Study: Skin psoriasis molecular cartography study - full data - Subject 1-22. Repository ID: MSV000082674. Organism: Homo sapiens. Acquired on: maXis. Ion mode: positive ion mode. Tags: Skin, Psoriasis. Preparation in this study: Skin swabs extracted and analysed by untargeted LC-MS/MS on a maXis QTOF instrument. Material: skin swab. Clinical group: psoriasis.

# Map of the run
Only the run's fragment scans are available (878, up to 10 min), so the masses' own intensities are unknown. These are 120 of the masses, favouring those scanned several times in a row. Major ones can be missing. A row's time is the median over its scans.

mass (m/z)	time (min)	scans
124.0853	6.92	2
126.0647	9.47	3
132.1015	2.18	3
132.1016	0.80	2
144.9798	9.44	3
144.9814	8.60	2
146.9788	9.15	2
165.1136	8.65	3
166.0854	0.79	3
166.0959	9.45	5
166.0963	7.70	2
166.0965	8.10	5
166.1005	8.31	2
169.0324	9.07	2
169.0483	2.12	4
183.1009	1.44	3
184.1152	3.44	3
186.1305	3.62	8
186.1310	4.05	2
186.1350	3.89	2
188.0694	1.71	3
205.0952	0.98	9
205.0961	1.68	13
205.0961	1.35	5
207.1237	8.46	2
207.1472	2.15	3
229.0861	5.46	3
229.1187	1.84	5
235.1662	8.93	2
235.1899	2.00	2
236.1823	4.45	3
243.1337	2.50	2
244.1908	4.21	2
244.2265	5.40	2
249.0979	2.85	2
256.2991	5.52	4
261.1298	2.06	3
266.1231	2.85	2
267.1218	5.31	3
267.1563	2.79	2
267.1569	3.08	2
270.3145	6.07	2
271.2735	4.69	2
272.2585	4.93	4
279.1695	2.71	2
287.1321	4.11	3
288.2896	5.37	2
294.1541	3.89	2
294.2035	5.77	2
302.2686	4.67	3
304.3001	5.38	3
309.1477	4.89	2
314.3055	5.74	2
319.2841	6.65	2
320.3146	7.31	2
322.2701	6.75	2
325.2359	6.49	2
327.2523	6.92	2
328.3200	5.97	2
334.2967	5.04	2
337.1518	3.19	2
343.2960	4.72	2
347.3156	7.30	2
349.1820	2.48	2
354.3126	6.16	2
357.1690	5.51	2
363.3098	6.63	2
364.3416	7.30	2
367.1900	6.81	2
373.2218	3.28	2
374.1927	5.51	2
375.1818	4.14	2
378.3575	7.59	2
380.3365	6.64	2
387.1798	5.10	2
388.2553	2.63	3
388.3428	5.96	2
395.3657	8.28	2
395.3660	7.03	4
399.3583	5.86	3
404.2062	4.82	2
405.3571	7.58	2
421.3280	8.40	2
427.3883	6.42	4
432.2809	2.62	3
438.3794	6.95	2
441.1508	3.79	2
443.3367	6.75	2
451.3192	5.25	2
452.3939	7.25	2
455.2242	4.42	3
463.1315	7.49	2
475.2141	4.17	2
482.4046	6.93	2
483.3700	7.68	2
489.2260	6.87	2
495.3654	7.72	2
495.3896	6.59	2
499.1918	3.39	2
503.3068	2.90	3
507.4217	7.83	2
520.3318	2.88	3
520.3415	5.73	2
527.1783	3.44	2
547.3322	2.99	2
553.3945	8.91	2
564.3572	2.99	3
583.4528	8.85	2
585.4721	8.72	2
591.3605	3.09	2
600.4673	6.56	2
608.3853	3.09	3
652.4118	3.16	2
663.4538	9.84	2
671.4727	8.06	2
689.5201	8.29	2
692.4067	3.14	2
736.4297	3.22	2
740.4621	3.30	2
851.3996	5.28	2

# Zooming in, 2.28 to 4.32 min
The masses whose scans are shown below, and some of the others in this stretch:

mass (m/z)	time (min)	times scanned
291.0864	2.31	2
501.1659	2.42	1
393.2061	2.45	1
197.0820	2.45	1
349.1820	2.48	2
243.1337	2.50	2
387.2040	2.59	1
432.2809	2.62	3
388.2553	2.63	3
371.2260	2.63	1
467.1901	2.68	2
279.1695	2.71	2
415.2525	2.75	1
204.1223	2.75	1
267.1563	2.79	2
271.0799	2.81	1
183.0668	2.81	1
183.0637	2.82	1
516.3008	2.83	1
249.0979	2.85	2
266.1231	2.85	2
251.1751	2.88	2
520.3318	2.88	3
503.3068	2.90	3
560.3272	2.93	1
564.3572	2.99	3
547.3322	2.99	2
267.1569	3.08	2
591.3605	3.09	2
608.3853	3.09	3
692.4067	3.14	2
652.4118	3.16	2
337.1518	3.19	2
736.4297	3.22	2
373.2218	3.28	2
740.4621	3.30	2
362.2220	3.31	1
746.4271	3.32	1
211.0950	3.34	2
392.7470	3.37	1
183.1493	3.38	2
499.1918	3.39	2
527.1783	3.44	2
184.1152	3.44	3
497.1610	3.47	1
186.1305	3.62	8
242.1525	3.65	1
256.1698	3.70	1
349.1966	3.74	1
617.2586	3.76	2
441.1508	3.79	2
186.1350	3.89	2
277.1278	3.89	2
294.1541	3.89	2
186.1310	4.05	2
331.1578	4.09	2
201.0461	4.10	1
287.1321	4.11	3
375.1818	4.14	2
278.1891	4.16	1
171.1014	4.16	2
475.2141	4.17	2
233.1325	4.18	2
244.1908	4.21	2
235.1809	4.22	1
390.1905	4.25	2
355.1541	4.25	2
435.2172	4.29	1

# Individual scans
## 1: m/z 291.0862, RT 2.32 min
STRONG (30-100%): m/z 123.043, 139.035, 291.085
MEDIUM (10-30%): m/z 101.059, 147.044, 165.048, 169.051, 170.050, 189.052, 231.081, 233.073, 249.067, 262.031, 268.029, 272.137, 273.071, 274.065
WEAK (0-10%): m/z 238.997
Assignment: The ion is C15H15O6+. Much of the strong signal is not assigned to this ion.

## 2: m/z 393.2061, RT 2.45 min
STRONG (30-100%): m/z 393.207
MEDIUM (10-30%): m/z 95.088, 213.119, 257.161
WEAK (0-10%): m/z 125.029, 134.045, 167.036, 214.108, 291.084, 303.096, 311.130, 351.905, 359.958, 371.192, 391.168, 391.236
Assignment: Tentative composition C16H34NaO9+. Another ion of the same compound would help confirm this.

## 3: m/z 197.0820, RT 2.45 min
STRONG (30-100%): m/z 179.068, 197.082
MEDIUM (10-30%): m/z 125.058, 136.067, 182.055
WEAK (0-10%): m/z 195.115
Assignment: Tentative composition C10H13O4+. A better scan would help confirm this.

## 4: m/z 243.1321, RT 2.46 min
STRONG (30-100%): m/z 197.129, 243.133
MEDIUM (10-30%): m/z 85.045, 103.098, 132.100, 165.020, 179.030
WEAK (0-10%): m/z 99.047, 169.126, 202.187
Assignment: Likely formula C11H18N2O4 ([M+H]+, ion C11H19N2O4+). A better scan would help confirm this. Estimated probability 0.90.
Chance of each structure for C11H18N2O4 [M+H]+:
- Pyroglutamylleucine, CC(C)CC(NC(=O)C1CCC(=O)N1)C(=O)O: 39%
- PyroglutamylIsoleucine, CCC(C)C(NC(=O)C1CCC(=O)N1)C(=O)O: 19%
- something else: 42%
Annotated peaks:
- 197.129: C10H17N2O2+
- 243.133: C11H19N2O4+ (precursor)

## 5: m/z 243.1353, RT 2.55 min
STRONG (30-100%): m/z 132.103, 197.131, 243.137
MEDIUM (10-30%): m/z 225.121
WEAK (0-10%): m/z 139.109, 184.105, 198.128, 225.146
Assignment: Mass differences fit CH2O2 to 197.131. Small ions: 132.103 C6H14NO2+.

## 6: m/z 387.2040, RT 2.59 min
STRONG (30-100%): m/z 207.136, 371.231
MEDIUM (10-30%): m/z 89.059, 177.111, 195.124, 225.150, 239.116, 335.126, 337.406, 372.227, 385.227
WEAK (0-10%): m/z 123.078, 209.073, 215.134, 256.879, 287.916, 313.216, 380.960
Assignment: Tentative composition C19H31O8+. A better scan would help confirm this. Much of the strong signal is not assigned to this ion.

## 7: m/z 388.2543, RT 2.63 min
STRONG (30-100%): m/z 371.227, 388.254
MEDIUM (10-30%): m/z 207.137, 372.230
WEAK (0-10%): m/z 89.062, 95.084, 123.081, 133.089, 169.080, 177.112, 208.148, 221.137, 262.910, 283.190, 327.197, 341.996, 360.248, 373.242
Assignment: [M+NH4]+ of C16H34O9, probably Octaethylene glycol, OCCOCCOCCOCCOCCOCCOCCOCCO. Estimated probability 0.85. Likely class: Organooxygen compounds.
Chance of each structure for C16H34O9 [M+NH4]+:
- Octaethylene glycol, OCCOCCOCCOCCOCCOCCOCCOCCO: 85%
- something else: 15%
Annotated peaks:
- 177.112: C8H17O4+ from *CCOCCOCCOCCO
- 207.137: C13H19O2+
- 371.227: C16H35O9+
- 388.254: C16H38NO9+ (precursor)

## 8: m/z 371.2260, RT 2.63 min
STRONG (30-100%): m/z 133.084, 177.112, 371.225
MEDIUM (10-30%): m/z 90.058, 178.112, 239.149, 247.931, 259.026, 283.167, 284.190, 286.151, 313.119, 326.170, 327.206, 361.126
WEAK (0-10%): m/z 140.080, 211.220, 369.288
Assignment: Appears at about the same time as scan 7, and together they fit one molecule, C16H34O9, as [M+NH4]+ there and [M+H]+ here. That would make the ion C16H35O9+.

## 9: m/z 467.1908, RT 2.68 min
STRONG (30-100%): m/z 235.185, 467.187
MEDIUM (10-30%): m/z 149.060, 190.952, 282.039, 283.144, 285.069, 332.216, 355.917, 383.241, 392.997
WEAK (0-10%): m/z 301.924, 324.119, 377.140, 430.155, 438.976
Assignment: Tentative composition C21H32NaO10+. Another ion of the same compound would help confirm this. Much of the strong signal is not assigned to this ion.

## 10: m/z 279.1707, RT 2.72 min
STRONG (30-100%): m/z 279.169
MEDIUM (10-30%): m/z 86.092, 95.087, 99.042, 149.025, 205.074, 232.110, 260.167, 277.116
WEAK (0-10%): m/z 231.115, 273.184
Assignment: The ion is C15H23N2O3+. A better scan would help confirm this.

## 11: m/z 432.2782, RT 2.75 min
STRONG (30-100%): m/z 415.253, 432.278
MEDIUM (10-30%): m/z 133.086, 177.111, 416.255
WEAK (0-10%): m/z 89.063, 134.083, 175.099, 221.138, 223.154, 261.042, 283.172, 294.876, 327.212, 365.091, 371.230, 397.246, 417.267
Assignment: [M+NH4]+ of C18H38O10, probably Nonaethylene glycol, OCCOCCOCCOCCOCCOCCOCCOCCOCCO. Estimated probability 0.84. Likely class: Organooxygen compounds.
Chance of each structure for C18H38O10 [M+NH4]+:
- Nonaethylene glycol, OCCOCCOCCOCCOCCOCCOCCOCCOCCO: 84%
- something else: 16%
Annotated peaks:
- 133.086: C6H13O3+ from *CCOCCOCCO
- 177.111: C8H17O4+ from *CCOCCOCCOCCO
- 371.230: C16H35O9+ from *OCCOCCOCCOCCOCCOCCOCCOCCO
- 415.253: C18H39O10+
- 432.278: C18H42NO10+ (precursor)

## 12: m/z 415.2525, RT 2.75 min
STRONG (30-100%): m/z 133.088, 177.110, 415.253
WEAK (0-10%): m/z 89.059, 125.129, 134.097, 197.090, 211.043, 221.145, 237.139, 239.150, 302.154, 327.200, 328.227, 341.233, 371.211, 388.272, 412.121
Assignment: The ion is C18H39O10+.

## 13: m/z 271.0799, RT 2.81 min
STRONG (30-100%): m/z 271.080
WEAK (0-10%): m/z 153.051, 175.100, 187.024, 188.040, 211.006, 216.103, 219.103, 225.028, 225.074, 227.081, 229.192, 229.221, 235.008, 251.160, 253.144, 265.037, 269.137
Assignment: Tentative composition C10H16NaO7+. Another ion of the same compound would help confirm this.

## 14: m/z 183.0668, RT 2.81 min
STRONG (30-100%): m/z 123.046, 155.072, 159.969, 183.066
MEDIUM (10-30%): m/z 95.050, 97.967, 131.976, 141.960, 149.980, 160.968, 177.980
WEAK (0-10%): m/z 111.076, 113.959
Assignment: Mass differences fit CO to 155.072, C2H4O2 to 123.046. Small ions: 95.050 C6H7O+.

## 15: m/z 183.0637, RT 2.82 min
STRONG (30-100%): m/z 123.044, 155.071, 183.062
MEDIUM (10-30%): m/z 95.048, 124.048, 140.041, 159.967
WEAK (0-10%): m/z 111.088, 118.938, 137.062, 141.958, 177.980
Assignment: Formula candidates: C9H11O4+, score 0.60. The first would be C9H10O4 as [M+H]+. Assuming C9H11O4+: peaks explained: 155.071 C8H11O3+, 123.044 C7H7O2+, 95.048 C6H7O+. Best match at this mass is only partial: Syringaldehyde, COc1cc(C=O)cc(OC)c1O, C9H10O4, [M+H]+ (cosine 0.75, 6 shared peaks).

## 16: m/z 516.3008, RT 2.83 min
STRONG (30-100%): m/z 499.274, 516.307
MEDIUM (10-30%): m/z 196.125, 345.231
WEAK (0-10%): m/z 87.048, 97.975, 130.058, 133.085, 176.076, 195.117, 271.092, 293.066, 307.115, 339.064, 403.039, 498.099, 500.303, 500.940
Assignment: Mass differences fit NH3 to 499.274.

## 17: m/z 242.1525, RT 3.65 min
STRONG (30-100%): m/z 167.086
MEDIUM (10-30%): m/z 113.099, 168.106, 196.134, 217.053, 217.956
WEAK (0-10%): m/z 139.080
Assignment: Tentative composition C16H20NO+. A better scan would help confirm this. Estimated probability 0.83.
Annotated peaks:
- 167.086: C13H11+

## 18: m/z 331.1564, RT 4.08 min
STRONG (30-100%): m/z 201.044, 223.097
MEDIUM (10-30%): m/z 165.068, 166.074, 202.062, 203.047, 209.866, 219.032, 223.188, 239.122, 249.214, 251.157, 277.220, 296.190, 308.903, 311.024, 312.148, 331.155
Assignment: The ion is C19H24ClN2O+. A better scan would help confirm this. Much of the strong signal is not assigned to this ion.

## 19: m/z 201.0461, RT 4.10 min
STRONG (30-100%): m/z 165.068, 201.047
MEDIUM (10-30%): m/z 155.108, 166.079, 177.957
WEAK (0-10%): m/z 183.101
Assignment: Likely formula C13H9Cl ([M+H]+, ion C13H10Cl+).

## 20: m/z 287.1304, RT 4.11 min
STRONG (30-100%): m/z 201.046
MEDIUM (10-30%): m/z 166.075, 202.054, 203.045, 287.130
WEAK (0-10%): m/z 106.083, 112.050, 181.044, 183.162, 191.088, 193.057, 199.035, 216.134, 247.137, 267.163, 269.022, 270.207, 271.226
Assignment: [M+H]+ of C17H19ClN2; best candidate, uncertain: 1-[(4-Chlorophenyl)phenylmethyl]piperazine, Clc1ccc(C(c2ccccc2)N2CCNCC2)cc1. Estimated probability 0.66. Likely class: Benzene and substituted derivatives. A better scan would help confirm this.
Chance of each structure for C17H19ClN2 [M+H]+:
- 1-[(4-Chlorophenyl)phenylmethyl]piperazine, Clc1ccc(C(c2ccccc2)N2CCNCC2)cc1: 66%
- something else: 34%
Annotated peaks:
- 201.046: C13H10Cl+
- 202.054: C13H11Cl+•
- 287.130: C17H20ClN2+ (precursor)

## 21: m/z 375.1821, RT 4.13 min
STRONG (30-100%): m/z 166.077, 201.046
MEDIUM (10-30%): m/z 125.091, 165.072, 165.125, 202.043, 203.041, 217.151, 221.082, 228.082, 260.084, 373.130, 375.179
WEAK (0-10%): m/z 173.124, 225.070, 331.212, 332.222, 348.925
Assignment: [M+H]+ of C21H27ClN2O2, probably Hydroxyzine, OCCOCCN1CCN(C(c2ccccc2)c2ccc(Cl)cc2)CC1. Estimated probability 0.71. Likely class: Benzene and substituted derivatives.
Chance of each structure for C21H27ClN2O2 [M+H]+:
- Hydroxyzine, OCCOCCN1CCN(C(c2ccccc2)c2ccc(Cl)cc2)CC1: 71%
- something else: 29%
Annotated peaks:
- 202.043: C12H9ClN+
- 260.084: C15H15ClNO+
- 375.179: C21H28ClN2O2+ (precursor)

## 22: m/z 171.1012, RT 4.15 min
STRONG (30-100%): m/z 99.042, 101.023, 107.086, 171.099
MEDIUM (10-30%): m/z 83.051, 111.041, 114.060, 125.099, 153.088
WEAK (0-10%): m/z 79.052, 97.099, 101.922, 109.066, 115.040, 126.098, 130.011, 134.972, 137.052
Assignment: Small ions: 109.066 C7H9O+, 107.086 C8H11+.

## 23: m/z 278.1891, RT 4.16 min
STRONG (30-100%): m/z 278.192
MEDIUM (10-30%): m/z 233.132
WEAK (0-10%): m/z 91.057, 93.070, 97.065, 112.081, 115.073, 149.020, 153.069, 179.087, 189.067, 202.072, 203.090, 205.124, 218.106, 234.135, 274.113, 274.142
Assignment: Tentative composition C20H24N+.

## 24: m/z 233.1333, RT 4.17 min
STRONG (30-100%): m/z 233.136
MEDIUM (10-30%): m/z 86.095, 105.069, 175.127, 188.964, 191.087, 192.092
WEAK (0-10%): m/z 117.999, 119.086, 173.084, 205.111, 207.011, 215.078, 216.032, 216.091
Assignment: Mass differences fit C3H6 to 191.087. Small ions: 105.069 C8H9+.

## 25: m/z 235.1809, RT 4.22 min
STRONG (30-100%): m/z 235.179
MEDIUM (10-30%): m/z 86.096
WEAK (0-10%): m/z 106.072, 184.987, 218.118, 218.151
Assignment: Likely formula C14H22N2O ([M+H]+, ion C14H23N2O+).

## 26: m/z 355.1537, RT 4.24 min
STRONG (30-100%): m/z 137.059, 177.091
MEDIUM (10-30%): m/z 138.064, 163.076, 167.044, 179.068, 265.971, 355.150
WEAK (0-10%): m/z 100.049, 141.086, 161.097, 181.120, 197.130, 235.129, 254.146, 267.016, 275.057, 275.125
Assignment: Likely formula C21H22O5 ([M+H]+, ion C21H23O5+). A better scan would help confirm this. Estimated probability 0.83.
Annotated peaks:
- 137.059: C8H9O2+
- 161.097: C11H13O+
- 163.076: C10H11O2+
- 177.091: C11H13O2+
- 355.150: C21H23O5+ (precursor)

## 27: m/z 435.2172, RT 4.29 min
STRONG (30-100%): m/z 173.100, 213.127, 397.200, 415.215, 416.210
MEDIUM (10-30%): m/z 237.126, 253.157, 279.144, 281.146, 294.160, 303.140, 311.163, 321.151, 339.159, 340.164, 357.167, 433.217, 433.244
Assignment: The ion is C24H32FO6+.

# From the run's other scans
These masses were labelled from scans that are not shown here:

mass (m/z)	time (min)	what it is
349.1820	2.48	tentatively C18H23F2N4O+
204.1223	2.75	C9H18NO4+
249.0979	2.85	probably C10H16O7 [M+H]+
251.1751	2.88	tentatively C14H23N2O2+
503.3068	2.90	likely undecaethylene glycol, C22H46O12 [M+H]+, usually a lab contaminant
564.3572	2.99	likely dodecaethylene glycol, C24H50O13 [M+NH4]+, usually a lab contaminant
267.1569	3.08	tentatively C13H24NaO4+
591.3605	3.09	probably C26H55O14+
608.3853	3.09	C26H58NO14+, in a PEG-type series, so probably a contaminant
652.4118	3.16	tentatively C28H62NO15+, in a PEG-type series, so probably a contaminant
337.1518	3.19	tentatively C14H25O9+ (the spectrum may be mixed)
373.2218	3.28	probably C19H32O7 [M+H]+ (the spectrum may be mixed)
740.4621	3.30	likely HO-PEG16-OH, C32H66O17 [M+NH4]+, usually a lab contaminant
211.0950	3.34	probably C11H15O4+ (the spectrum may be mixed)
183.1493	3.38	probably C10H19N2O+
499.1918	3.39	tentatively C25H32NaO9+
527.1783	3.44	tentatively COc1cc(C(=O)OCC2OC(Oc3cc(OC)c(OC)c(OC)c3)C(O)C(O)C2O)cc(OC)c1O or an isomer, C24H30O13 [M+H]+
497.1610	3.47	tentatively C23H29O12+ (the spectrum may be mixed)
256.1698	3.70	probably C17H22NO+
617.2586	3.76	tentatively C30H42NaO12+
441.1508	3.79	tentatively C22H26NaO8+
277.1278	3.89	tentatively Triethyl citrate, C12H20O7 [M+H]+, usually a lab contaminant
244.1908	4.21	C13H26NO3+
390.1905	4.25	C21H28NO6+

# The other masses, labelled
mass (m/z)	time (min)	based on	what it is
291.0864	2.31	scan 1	probably C15H15O6+ (the spectrum may be mixed)
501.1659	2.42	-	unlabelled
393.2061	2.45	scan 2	tentatively C16H34NaO9+
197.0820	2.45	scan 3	tentatively C10H13O4+
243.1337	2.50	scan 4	probably C11H18N2O4 [M+H]+
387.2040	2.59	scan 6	tentatively C19H31O8+ (the spectrum may be mixed)
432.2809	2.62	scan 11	likely Nonaethylene glycol, C18H38O10 [M+NH4]+, usually a lab contaminant
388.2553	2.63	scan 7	likely Octaethylene glycol, C16H34O9 [M+NH4]+, usually a lab contaminant
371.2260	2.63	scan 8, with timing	probably [M+H]+ of the molecule that gives 388.2553 (likely Octaethylene glycol), usually a lab contaminant
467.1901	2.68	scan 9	tentatively C21H32NaO10+ (the spectrum may be mixed)
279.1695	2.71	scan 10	probably C15H23N2O3+
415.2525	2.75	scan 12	probably C18H39O10+
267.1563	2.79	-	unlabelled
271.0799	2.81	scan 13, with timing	probably [M+Na]+ of the molecule that gives 249.0979 (C10H16O7)
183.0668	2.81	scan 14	unlabelled
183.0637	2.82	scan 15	unlabelled
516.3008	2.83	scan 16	unlabelled
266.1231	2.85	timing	probably [M+NH4]+ of the molecule that gives 249.0979 (C10H16O7)
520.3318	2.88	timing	probably [M+NH4]+ of the molecule that gives 503.3068 (likely undecaethylene glycol), usually a lab contaminant
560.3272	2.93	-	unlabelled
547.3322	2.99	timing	probably [M+H]+ of the molecule that gives 564.3572 (likely dodecaethylene glycol), usually a lab contaminant
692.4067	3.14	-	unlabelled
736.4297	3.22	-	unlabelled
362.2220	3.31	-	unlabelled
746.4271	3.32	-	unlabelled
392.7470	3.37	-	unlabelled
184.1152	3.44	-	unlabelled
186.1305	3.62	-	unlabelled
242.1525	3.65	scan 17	tentatively C16H20NO+
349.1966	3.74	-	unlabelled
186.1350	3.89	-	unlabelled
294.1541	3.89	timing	probably [M+NH4]+ of the molecule that gives 277.1278 (tentatively Triethyl citrate), usually a lab contaminant
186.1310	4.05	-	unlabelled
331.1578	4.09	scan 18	probably C19H24ClN2O+ (the spectrum may be mixed)
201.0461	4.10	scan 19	probably C13H9Cl [M+H]+
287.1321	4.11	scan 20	tentatively 1-[(4-Chlorophenyl)phenylmethyl]piperazine, C17H19ClN2 [M+H]+
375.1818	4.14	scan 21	likely Hydroxyzine, C21H27ClN2O2 [M+H]+
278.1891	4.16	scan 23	tentatively C20H24N+
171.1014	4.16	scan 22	unlabelled
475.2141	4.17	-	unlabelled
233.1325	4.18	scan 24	unlabelled
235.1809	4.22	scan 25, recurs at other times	probably C14H22N2O [M+H]+ (perhaps background, or a peak's tail)
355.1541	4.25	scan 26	probably C21H22O5 [M+H]+
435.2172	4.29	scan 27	probably C24H32FO6+

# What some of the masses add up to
- At 2.63 min, 2 masses probably come from one molecule, likely Octaethylene glycol (C16H34O9), usually a lab contaminant: 388.2553 [M+NH4]+ and 371.2260 [M+H]+.
- At 2.85 min, 3 masses probably come from one molecule, C10H16O7: 249.0979 [M+H]+, 271.0799 [M+Na]+ and 266.1231 [M+NH4]+.
- At 2.90 min, 2 masses probably come from one molecule, likely undecaethylene glycol (C22H46O12), usually a lab contaminant: 503.3068 [M+H]+ and 520.3318 [M+NH4]+.
- At 2.99 min, 2 masses probably come from one molecule, likely dodecaethylene glycol (C24H50O13), usually a lab contaminant: 564.3572 [M+NH4]+ and 547.3322 [M+H]+.
- At 3.89 min, 2 masses probably come from one molecule, tentatively Triethyl citrate (C12H20O7), usually a lab contaminant: 277.1278 [M+H]+ and 294.1541 [M+NH4]+.